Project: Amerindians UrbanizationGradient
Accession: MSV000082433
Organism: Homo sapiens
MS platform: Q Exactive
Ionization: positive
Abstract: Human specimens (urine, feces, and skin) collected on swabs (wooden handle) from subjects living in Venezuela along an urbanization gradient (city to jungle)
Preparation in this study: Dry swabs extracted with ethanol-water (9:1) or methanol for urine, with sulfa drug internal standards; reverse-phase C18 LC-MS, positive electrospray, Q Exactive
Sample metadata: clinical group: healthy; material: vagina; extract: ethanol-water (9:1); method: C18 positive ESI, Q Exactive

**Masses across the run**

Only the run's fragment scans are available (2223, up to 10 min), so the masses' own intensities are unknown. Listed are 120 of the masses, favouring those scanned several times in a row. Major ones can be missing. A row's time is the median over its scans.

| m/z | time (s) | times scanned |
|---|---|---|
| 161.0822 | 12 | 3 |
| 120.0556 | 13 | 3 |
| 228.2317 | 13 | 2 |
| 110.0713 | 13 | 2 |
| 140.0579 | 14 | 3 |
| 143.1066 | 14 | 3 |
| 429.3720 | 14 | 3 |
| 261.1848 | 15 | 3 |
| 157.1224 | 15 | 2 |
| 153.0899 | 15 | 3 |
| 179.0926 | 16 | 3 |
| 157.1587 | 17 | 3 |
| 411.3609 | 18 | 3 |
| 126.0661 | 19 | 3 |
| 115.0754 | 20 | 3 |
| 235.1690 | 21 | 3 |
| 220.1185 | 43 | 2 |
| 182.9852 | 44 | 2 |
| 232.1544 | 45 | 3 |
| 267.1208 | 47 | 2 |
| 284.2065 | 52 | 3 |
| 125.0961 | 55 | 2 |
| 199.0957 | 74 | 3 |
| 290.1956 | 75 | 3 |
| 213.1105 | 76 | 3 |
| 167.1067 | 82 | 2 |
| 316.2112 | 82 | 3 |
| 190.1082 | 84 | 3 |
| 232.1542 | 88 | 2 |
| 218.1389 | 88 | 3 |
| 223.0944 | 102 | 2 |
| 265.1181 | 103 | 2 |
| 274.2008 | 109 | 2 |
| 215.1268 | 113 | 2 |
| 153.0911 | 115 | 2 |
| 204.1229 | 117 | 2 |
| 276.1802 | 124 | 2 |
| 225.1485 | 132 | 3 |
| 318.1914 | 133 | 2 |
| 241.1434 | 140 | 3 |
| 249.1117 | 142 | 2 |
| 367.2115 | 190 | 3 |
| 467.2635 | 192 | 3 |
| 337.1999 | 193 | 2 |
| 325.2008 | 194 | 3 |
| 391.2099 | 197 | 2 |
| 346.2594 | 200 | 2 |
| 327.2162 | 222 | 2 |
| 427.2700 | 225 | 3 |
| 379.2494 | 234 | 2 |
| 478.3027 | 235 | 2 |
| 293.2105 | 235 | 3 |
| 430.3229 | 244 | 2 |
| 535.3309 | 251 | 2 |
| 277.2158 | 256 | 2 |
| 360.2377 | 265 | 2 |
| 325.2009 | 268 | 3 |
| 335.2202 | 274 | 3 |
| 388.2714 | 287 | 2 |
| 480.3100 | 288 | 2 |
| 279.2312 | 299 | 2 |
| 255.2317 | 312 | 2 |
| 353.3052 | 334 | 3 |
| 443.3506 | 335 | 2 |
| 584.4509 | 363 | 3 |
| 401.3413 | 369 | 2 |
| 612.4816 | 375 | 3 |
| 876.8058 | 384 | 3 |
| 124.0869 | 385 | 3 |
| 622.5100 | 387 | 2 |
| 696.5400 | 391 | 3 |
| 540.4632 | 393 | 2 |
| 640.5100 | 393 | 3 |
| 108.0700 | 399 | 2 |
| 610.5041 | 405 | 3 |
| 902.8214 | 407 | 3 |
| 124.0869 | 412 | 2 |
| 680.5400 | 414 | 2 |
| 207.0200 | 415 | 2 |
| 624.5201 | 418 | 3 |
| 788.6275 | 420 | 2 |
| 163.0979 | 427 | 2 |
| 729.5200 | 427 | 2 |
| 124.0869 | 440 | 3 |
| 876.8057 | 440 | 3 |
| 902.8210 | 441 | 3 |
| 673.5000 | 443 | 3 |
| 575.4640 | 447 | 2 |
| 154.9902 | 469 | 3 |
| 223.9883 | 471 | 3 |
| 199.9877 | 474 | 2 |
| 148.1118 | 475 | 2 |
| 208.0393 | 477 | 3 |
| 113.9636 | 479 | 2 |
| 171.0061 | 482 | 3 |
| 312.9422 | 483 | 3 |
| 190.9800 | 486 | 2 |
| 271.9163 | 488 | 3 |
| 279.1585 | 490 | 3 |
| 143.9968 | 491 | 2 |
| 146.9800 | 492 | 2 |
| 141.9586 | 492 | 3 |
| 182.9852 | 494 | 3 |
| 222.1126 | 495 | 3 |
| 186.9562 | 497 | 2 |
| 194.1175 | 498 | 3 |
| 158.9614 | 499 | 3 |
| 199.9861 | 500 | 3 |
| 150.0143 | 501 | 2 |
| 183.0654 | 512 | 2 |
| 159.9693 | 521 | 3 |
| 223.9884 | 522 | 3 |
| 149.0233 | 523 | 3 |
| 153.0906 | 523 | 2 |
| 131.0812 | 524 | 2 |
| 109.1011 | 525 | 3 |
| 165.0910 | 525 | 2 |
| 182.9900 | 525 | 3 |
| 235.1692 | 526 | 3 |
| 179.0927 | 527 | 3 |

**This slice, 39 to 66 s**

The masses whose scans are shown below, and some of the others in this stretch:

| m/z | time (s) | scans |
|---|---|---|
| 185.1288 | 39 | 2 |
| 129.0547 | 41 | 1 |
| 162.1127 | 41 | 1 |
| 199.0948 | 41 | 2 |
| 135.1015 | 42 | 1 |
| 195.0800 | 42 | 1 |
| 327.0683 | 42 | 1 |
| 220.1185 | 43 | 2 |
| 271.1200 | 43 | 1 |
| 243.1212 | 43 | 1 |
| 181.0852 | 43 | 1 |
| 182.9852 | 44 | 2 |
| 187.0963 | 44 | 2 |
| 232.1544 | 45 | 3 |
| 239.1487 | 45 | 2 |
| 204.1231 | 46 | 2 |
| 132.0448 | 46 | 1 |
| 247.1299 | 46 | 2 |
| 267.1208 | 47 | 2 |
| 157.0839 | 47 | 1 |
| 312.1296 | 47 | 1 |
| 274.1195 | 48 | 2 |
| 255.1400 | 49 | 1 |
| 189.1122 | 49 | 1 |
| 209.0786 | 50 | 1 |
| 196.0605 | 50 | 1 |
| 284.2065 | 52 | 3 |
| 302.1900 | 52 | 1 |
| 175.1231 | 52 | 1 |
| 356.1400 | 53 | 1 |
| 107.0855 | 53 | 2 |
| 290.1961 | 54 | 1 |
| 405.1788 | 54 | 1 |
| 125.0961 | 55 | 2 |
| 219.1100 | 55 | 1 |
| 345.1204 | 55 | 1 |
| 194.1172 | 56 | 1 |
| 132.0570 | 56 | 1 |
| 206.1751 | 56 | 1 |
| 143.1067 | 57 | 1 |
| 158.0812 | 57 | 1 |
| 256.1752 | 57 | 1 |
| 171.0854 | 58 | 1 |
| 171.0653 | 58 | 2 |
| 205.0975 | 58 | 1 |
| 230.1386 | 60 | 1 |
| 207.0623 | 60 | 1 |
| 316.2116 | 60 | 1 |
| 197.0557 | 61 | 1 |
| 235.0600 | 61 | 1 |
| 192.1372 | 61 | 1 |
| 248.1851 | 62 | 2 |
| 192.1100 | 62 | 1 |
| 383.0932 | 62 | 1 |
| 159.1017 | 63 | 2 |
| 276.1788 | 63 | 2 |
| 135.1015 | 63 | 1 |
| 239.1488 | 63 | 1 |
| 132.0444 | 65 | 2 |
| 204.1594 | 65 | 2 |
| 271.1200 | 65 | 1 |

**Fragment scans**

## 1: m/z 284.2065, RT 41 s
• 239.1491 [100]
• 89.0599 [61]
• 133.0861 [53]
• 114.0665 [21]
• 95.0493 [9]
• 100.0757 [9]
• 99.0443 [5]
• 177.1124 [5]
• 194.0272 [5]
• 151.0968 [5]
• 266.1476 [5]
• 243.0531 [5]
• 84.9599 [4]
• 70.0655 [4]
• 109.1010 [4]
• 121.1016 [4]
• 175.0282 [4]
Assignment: [M+NH4]+ of C12H26O6; best candidate, uncertain: 3,6,9,12,15-Pentaoxaheptadecan-1-ol, CCOCCOCCOCCOCCOCCO. Confidence 0.50.
Peak assignments: 89.0599 = C4H9O2+; 95.0493 = C6H7O+; 99.0443 = C5H7O2+; 109.1010 = C8H13+; 151.0968 = C6H15O4+; 239.1491 = C10H23O6+ (loss of C2H7N)
Candidates for C12H26O6 [M+NH4]+, with the chance of each: 50% 3,6,9,12,15-Pentaoxaheptadecan-1-ol, CCOCCOCCOCCOCCOCCO; 50% something else

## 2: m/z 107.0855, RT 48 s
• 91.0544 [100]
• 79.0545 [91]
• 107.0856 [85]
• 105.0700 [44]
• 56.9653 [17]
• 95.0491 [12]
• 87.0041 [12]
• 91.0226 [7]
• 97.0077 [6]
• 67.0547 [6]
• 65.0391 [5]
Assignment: Ion formula C8H11+; adduct and structure open. Possibly formed in the source. Confidence 1.00.
Peak assignments: 65.0391 = C5H5+ (loss of C3H6); 67.0547 = C5H7+ (loss of C3H4); 79.0545 = C6H7+ (loss of C2H4); 91.0544 = C7H7+ (loss of CH4); 107.0856 = C8H11+ (precursor)

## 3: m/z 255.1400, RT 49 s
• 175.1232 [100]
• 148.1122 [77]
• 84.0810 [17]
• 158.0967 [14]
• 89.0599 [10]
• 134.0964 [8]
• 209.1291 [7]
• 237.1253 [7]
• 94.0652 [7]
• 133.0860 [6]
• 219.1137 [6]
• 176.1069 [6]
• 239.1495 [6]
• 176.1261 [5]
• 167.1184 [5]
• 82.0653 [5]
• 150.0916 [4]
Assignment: Fragments with one fitting formula: 89.0599 C4H9O2+. No confident formula. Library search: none.

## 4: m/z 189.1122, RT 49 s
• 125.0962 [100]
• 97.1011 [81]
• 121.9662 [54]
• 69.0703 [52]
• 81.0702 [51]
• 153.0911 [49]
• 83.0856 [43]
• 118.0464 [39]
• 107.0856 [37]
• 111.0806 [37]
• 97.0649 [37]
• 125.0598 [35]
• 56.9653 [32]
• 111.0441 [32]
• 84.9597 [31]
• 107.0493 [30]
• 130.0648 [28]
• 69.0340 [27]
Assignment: Mass differences fit 2 H2O to 153.0911. Fragments with one fitting formula: 130.0648 C9H8N+, 97.1011 C7H13+, 83.0856 C6H11+, 81.0702 C6H9+, 69.0703 C5H9+, 69.0340 C4H5O+. No confident formula. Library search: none.

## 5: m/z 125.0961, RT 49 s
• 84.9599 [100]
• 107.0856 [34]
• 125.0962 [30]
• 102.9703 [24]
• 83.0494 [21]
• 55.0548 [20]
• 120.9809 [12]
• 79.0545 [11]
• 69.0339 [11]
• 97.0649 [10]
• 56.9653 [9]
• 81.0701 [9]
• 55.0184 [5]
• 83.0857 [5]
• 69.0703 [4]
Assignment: Likely formula C8H12O ([M+H]+, ion C8H13O+). Much of the strong signal is not assigned to this ion.

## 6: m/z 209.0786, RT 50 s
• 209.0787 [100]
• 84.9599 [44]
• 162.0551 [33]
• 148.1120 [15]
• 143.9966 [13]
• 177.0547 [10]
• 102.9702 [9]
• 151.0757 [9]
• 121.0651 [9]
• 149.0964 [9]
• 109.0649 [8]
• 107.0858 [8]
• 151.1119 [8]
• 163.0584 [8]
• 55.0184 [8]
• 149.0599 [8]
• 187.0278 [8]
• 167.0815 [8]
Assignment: Fragments with one fitting formula: 107.0858 C8H11+, 55.0184 C3H3O+. No confident formula. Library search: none.

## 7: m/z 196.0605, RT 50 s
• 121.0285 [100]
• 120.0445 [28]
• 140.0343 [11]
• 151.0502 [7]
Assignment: Likely formula C9H9NO4 ([M+H]+, ion C9H10NO4+). Confidence 0.99.
Peak assignments: 120.0445 = C7H6NO+ (loss of C2H4O3); 121.0285 = C7H5O2+ (loss of C2H5NO2); 140.0343 = C6H6NO3+ (loss of C3H4O)
Candidates for C9H9NO4 [M+H]+, with the chance of each: 6% Salicyluric acid, O=C(O)CNC(=O)c1ccccc1O; 4% m-Hydroxyhippuric acid, O=C(O)CNC(=O)c1cccc(O)c1; 4% 4-Hydroxyhippuric acid, O=C(O)CNC(=O)c1ccc(O)cc1; 86% something else

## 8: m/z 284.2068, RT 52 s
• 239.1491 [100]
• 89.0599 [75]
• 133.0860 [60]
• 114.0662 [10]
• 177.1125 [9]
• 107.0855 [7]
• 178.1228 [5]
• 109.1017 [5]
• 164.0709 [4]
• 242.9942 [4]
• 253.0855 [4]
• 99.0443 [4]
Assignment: [M+NH4]+ of C12H26O6; best candidate, uncertain: 3,6,9,12,15-Pentaoxaheptadecan-1-ol, CCOCCOCCOCCOCCOCCO. Confidence 0.51.
Peak assignments: 89.0599 = C4H9O2+; 99.0443 = C5H7O2+; 107.0855 = C8H11+; 109.1017 = C8H13+; 239.1491 = C10H23O6+ (loss of C2H7N)
Candidates for C12H26O6 [M+NH4]+, with the chance of each: 51% 3,6,9,12,15-Pentaoxaheptadecan-1-ol, CCOCCOCCOCCOCCOCCO; 49% something else

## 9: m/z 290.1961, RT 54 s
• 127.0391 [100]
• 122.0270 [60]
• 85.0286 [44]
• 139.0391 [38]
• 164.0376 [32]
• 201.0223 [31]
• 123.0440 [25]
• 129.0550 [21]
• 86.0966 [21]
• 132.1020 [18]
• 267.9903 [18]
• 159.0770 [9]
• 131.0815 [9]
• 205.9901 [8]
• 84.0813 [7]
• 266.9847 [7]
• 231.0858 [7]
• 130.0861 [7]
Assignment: acylcarnitine; CAR 7:0;O; C14H27NO5; [M+H]+.
Peak assignments: 84.0813 = C5H10N+; 85.0286 = C4H5O2+; 86.0966 = C5H12N+; 123.0440 = C7H7O2+; 127.0391 = C6H7O3+; 129.0550 = C6H9O3+; 130.0861 = C6H12NO2+; 132.1020 = C6H14NO2+; 139.0391 = C7H7O3+

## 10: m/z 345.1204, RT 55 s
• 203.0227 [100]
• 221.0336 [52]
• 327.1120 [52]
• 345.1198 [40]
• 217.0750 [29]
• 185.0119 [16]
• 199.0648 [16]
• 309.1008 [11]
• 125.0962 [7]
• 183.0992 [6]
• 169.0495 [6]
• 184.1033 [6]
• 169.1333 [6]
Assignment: Mass differences fit H2O to 327.1120, 2 H2O to 309.1008. No confident formula. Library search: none.

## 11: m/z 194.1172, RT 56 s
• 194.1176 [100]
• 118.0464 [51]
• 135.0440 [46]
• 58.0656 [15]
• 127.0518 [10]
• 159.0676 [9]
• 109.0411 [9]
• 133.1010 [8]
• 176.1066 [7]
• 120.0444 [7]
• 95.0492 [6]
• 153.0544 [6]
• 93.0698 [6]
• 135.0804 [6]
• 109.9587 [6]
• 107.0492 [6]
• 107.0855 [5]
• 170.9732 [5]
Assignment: Likely formula C11H15NO2 ([M+H]+, ion C11H16NO2+). Confidence 0.84.
Peak assignments: 58.0656 = C3H8N+; 93.0698 = C7H9+; 95.0492 = C6H7O+ (loss of C5H9NO); 107.0492 = C7H7O+ (loss of C4H9NO); 107.0855 = C8H11+ (loss of C3H5NO2); 120.0444 = C7H6NO+ (loss of C4H10O); 135.0440 = C8H7O2+ (loss of C3H9N); 135.0804 = C9H11O+ (loss of C2H5NO); 176.1066 = C11H14NO+ (loss of H2O); 194.1176 = C11H16NO2+ (precursor)

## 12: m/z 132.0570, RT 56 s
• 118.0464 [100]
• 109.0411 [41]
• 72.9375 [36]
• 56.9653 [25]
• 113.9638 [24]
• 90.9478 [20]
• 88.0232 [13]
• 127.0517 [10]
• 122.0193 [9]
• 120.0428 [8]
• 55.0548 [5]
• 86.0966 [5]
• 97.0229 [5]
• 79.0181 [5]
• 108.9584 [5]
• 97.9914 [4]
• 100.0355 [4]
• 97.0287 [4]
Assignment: Fragments with one fitting formula: 55.0548 C4H7+. No confident formula. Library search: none.

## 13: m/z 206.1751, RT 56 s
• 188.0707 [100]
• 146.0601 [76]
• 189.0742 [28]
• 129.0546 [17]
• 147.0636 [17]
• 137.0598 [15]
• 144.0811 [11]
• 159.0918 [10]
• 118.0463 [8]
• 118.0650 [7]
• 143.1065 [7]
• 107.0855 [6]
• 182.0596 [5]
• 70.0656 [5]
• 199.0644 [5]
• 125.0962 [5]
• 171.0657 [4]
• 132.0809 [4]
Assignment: Tentative composition C10H24NO3+. Much of the strong signal is not assigned to this ion.

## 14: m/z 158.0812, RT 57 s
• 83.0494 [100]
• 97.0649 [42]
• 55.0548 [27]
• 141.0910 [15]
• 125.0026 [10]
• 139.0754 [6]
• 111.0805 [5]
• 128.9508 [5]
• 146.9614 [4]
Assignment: Ion formula C7H12NO3+; adduct and structure open. Confidence 1.00.
Peak assignments: 55.0548 = C4H7+; 83.0494 = C5H7O+ (loss of C2H5NO2); 97.0649 = C6H9O+ (loss of CH3NO2)

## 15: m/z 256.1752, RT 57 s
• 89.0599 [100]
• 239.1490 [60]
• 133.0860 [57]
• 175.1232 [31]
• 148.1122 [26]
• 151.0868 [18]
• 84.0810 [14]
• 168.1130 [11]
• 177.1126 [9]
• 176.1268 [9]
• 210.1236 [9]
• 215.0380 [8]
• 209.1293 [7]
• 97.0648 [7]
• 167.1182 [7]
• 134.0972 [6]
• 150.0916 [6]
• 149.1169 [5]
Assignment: [M+NH4]+ of C10H22O6; best candidate, uncertain: pentaethylene glycol, OCCOCCOCCOCCOCCO. Confidence 0.56. Likely class: Organooxygen compounds.
Peak assignments: 89.0599 = C4H9O2+; 97.0648 = C6H9O+; 177.1126 = C8H17O4+; 239.1490 = C10H23O6+ (loss of NH3)
Candidates for C10H22O6 [M+NH4]+, with the chance of each: 56% pentaethylene glycol, OCCOCCOCCOCCOCCO; 44% something else

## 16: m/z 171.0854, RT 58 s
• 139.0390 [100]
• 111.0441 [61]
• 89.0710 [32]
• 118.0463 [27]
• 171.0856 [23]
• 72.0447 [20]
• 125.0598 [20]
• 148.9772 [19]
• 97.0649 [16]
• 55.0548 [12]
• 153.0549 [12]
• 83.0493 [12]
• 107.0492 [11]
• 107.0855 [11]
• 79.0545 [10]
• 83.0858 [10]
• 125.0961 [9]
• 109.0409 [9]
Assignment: Fragments with one fitting formula: 107.0855 C8H11+, 89.0710 C3H9N2O+, 83.0858 C6H11+, 79.0545 C6H7+, 72.0447 C3H6NO+, 55.0548 C4H7+. No confident formula. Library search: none.

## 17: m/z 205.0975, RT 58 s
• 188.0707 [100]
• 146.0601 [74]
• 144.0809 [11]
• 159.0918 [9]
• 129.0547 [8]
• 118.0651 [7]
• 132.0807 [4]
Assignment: Tryptophan, C11H12N2O2, [M+H]+, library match (level 2). SMILES NC(Cc1c[nH]c2ccccc12)C(=O)O Could also be O=C(O)CNCc1c[nH]c2ccccc12.
Peak assignments: 118.0651 = C8H8N+ (loss of C3H5NO2); 132.0807 = C9H10N+ (loss of C2H3NO2); 144.0809 = C10H10N+ (loss of CH3NO2); 146.0601 = C9H8NO+ (loss of C2H5NO); 159.0918 = C10H11N2+ (loss of CH2O2); 188.0707 = C11H10NO2+ (loss of NH3)

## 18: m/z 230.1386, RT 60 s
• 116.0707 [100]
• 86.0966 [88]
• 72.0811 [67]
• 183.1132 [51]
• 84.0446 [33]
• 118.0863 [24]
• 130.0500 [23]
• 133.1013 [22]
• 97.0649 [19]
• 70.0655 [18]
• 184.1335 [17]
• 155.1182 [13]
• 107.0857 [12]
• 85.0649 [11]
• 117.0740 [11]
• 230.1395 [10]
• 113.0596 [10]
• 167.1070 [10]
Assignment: Likely formula C11H19NO4 ([M+H]+, ion C11H20NO4+). Confidence 0.91.
Peak assignments: 70.0655 = C4H8N+; 72.0811 = C4H10N+; 84.0446 = C4H6NO+; 85.0649 = C5H9O+; 86.0966 = C5H12N+; 97.0649 = C6H9O+; 107.0857 = C8H11+; 113.0596 = C6H9O2+; 116.0707 = C5H10NO2+; 118.0863 = C5H12NO2+; 130.0500 = C5H8NO3+; 167.1070 = C10H15O2+ (loss of CH5NO2); 184.1335 = C10H18NO2+ (loss of CH2O2); 230.1395 = C11H20NO4+ (precursor)
Candidates for C11H19NO4 [M+H]+, with the chance of each: 11% 3-methyl-2-(5-oxohexanoylamino)butanoic acid, CC(=O)CCCC(=O)NC(C(=O)O)C(C)C; 89% something else

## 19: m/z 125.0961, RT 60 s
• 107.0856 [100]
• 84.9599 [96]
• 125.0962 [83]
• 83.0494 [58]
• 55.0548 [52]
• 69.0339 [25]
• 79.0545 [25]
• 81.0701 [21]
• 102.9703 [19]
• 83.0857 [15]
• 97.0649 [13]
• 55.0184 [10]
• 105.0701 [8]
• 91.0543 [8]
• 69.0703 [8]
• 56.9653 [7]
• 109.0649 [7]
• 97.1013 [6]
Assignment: Likely formula C8H12O ([M+H]+, ion C8H13O+). Confidence 0.76.
Peak assignments: 55.0184 = C3H3O+ (loss of C5H10); 55.0548 = C4H7+ (loss of C4H6O); 69.0339 = C4H5O+ (loss of C4H8); 69.0703 = C5H9+ (loss of C3H4O); 79.0545 = C6H7+ (loss of C2H6O); 81.0701 = C6H9+ (loss of C2H4O); 83.0494 = C5H7O+ (loss of C3H6); 83.0857 = C6H11+ (loss of C2H2O); 91.0543 = C7H7+; 97.0649 = C6H9O+ (loss of C2H4); 97.1013 = C7H13+ (loss of CO); 107.0856 = C8H11+ (loss of H2O); 109.0649 = C7H9O+ (loss of CH4)
Candidates for C8H12O [M+H]+, with the chance of each: 4% 3,5-Dimethyl-2-cyclohexen-1-one, CC1=CC(=O)CC(C)C1; 4% 3,4-dimethylcyclohex-2-en-1-one, CC1=CC(=O)CCC1C; 4% 2,5-dimethylcyclohex-2-en-1-one, CC1=CCC(C)CC1=O; 88% something else

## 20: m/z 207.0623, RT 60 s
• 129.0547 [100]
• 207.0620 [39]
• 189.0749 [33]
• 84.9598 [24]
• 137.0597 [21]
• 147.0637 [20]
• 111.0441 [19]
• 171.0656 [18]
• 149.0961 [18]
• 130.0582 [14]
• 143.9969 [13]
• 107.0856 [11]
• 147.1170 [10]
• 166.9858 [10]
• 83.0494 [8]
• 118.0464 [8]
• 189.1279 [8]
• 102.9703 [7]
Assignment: Ion formula C9H12NaO4+; adduct and structure open. This ion alone may not settle the call. Confidence 0.90.
Peak assignments: 83.0494 = C5H7O+; 111.0441 = C6H7O2+ (loss of C3H5NaO2); 129.0547 = C6H9O3+ (loss of C3H3NaO); 137.0597 = C8H9O2+ (loss of CH3NaO2); 171.0656 = C8H11O4+ (loss of CHNa); 207.0620 = C9H12NaO4+ (precursor)

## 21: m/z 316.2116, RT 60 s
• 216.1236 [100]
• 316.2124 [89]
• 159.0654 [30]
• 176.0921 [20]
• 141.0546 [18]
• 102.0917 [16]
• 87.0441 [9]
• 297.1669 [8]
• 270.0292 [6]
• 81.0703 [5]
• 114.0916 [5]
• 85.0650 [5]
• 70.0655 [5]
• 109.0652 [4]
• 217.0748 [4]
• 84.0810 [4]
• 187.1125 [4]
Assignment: [M+H]+ of C16H29NO5; best candidate, uncertain: COC(=O)CCC(=O)OCCN1C(C)(C)CC(O)CC1(C)C. Confidence 0.61.
Peak assignments: 70.0655 = C4H8N+; 81.0703 = C6H9+; 84.0810 = C5H10N+; 85.0650 = C5H9O+; 87.0441 = C4H7O2+; 102.0917 = C5H12NO+; 109.0652 = C7H9O+; 114.0916 = C6H12NO+; 141.0546 = C7H9O3+; 159.0654 = C7H11O4+; 176.0921 = C7H14NO4+; 187.1125 = C13H15O+; 216.1236 = C10H18NO4+; 316.2124 = C16H30NO5+ (precursor)
Candidates for C16H29NO5 [M+H]+, with the chance of each: 61% COC(=O)CCC(=O)OCCN1C(C)(C)CC(O)CC1(C)C; 6% C=C(CC(=O)OC)OOCCN1C(C)(C)CC(O)CC1(C)C; 3% COC(=O)CCC(=O)OCCN1C(C)(C)CCC(O)C1(C)C; 30% something else

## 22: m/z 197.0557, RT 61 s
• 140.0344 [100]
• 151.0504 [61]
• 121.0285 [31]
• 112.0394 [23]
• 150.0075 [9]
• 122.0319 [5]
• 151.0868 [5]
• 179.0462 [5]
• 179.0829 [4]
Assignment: [M+H]+ of C8H8N2O4; best candidate, uncertain: 2-[(3-hydroxypyridine-2-carbonyl)amino]acetic acid, O=C(O)CNC(=O)c1ncccc1O. Confidence 0.57.
Peak assignments: 112.0394 = C5H6NO2+ (loss of C3H3NO2); 121.0285 = C7H5O2+ (loss of CH4N2O2); 140.0344 = C6H6NO3+ (loss of C2H3NO); 151.0504 = C7H7N2O2+ (loss of CH2O2); 179.0462 = C8H7N2O3+ (loss of H2O)
Candidates for C8H8N2O4 [M+H]+, with the chance of each: 57% 2-[(3-hydroxypyridine-2-carbonyl)amino]acetic acid, O=C(O)CNC(=O)c1ncccc1O; 43% something else

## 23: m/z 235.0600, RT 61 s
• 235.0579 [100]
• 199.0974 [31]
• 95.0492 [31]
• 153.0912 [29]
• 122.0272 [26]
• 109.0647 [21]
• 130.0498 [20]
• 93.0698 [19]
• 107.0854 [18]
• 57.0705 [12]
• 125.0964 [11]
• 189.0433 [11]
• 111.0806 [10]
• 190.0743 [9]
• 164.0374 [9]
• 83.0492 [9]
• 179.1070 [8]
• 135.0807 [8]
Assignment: Fragments with one fitting formula: 130.0498 C5H8NO3+, 93.0698 C7H9+, 57.0705 C4H9+. No confident formula. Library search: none.

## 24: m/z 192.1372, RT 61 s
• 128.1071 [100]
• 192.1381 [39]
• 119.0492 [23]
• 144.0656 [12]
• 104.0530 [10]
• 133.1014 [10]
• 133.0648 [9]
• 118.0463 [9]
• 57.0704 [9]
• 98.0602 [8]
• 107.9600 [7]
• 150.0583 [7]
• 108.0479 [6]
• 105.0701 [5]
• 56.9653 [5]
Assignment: Tentative composition C12H18NO+. Confidence 0.70.
Peak assignments: 57.0704 = C4H9+; 98.0602 = C5H8NO+ (loss of C7H10); 105.0701 = C8H9+ (loss of C4H9NO); 119.0492 = C8H7O+ (loss of C4H11N); 128.1071 = C7H14NO+ (loss of C5H4); 133.0648 = C9H9O+ (loss of C3H9N); 192.1381 = C12H18NO+ (precursor)
Candidates for C12H17NO [M+H]+, with the chance of each: 10% DEET, CCN(CC)C(=O)c1cccc(C)c1; 90% something else

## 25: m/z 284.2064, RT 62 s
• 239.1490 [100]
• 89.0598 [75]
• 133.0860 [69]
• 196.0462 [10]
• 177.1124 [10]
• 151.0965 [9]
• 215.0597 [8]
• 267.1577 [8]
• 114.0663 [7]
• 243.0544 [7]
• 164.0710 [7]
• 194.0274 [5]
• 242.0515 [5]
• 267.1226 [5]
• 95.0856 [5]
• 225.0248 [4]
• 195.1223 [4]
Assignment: [M+NH4]+ of C12H26O6; best candidate, uncertain: 3,6,9,12,15-Pentaoxaheptadecan-1-ol, CCOCCOCCOCCOCCOCCO. Confidence 0.52. Likely class: Organooxygen compounds.
Peak assignments: 89.0598 = C4H9O2+; 95.0856 = C7H11+; 151.0965 = C6H15O4+; 195.1223 = C8H19O5+ (loss of C4H11NO); 239.1490 = C10H23O6+ (loss of C2H7N)
Candidates for C12H26O6 [M+NH4]+, with the chance of each: 52% 3,6,9,12,15-Pentaoxaheptadecan-1-ol, CCOCCOCCOCCOCCOCCO; 48% something else

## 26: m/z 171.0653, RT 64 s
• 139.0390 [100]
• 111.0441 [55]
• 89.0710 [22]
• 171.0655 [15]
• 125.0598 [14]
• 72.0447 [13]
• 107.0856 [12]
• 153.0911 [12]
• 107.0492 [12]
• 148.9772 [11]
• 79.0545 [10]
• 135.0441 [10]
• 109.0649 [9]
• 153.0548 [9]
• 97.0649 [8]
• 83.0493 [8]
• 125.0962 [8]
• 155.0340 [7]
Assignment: Likely formula C8H10O4 ([M+H]+, ion C8H11O4+). Confidence 0.99.
Peak assignments: 79.0545 = C6H7+ (loss of C2H4O4); 83.0493 = C5H7O+ (loss of C3H4O3); 97.0649 = C6H9O+ (loss of C2H2O3); 107.0492 = C7H7O+ (loss of CH2O2 + H2O); 109.0649 = C7H9O+ (loss of CH2O3); 111.0441 = C6H7O2+ (loss of C2H4O2); 125.0598 = C7H9O2+ (loss of CH2O2); 135.0441 = C8H7O2+ (loss of 2 H2O); 139.0390 = C7H7O3+ (loss of CH4O); 153.0548 = C8H9O3+ (loss of H2O); 155.0340 = C7H7O4+ (loss of CH4); 171.0655 = C8H11O4+ (precursor)

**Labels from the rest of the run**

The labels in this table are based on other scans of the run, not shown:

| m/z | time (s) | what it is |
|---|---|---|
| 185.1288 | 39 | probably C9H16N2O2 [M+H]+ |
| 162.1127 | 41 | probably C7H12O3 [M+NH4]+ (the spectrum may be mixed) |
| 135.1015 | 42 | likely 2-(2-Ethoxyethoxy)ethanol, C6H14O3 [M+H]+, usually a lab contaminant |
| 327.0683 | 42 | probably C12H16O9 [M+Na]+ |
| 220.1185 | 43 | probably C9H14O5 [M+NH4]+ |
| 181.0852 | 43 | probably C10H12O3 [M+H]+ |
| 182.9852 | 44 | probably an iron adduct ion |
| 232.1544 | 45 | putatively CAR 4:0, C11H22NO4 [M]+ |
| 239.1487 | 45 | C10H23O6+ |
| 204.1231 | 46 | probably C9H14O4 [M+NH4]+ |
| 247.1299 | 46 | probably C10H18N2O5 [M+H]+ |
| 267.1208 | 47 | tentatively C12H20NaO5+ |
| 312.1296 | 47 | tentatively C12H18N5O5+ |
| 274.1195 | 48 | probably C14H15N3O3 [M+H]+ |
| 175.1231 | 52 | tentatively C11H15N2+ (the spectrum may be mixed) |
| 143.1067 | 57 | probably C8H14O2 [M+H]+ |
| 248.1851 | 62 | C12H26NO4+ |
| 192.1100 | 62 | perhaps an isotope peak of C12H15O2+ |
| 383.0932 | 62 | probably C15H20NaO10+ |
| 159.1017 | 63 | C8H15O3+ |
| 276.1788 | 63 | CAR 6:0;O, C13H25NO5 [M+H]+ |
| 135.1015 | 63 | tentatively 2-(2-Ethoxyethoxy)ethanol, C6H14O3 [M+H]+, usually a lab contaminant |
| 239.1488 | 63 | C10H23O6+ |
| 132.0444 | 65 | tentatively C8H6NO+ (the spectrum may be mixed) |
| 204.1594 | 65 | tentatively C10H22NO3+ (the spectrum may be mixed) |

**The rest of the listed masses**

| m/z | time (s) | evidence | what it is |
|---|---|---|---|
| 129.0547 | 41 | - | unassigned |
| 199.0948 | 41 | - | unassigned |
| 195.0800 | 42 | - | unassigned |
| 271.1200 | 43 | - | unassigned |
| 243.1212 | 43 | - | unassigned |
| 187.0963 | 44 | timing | probably [M+H]+ of the molecule that gives 204.1231 (C9H14O4) |
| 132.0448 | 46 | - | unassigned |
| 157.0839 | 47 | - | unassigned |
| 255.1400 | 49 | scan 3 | unassigned |
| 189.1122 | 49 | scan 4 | unassigned |
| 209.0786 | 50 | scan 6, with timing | probably [M+Na]+ of the molecule that gives 204.1231 (C9H14O4) |
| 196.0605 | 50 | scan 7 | probably C9H9NO4 [M+H]+ |
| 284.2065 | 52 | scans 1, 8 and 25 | tentatively 3,6,9,12,15-Pentaoxaheptadecan-1-ol, C12H26O6 [M+NH4]+, usually a lab contaminant |
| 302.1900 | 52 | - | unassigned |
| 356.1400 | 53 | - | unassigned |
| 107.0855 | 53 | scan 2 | C8H11+ |
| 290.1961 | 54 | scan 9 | CAR 7:0;O, C14H27NO5 [M+H]+ |
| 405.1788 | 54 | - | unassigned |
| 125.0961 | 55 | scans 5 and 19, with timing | probably [M+H-H2O]+ of the molecule that gives 143.1067 (C8H14O2) |
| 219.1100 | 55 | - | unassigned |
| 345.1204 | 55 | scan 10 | unassigned |
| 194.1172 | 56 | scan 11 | probably C11H15NO2 [M+H]+ |
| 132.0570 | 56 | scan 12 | unassigned |
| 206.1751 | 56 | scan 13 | tentatively C10H24NO3+ (the spectrum may be mixed) |
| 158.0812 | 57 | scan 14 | C7H12NO3+ |
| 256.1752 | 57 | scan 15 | tentatively pentaethylene glycol, C10H22O6 [M+NH4]+, usually a lab contaminant |
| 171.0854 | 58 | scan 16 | unassigned |
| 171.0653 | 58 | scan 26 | probably C8H10O4 [M+H]+ |
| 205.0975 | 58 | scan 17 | putatively Tryptophan or an isomer, C11H12N2O2 [M+H]+ |
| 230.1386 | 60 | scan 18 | probably C11H19NO4 [M+H]+ |
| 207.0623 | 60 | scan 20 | probably C9H12NaO4+ |
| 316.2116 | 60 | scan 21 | tentatively COC(=O)CCC(=O)OCCN1C(C)(C)CC(O)CC1(C)C, C16H29NO5 [M+H]+, usually a lab contaminant |
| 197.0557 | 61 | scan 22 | tentatively 2-[(3-hydroxypyridine-2-carbonyl)amino]acetic acid, C8H8N2O4 [M+H]+ |
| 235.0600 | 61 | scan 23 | unassigned |
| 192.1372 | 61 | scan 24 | tentatively C12H18NO+ |
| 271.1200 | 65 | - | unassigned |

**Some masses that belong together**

- At 46 s, 3 masses probably come from one molecule, C9H14O4: 204.1231 [M+NH4]+, 187.0963 [M+H]+ and 209.0786 [M+Na]+.
- At 57 s, 2 masses probably come from one molecule, C8H14O2: 143.1067 [M+H]+ and 125.0961 [M+H-H2O]+.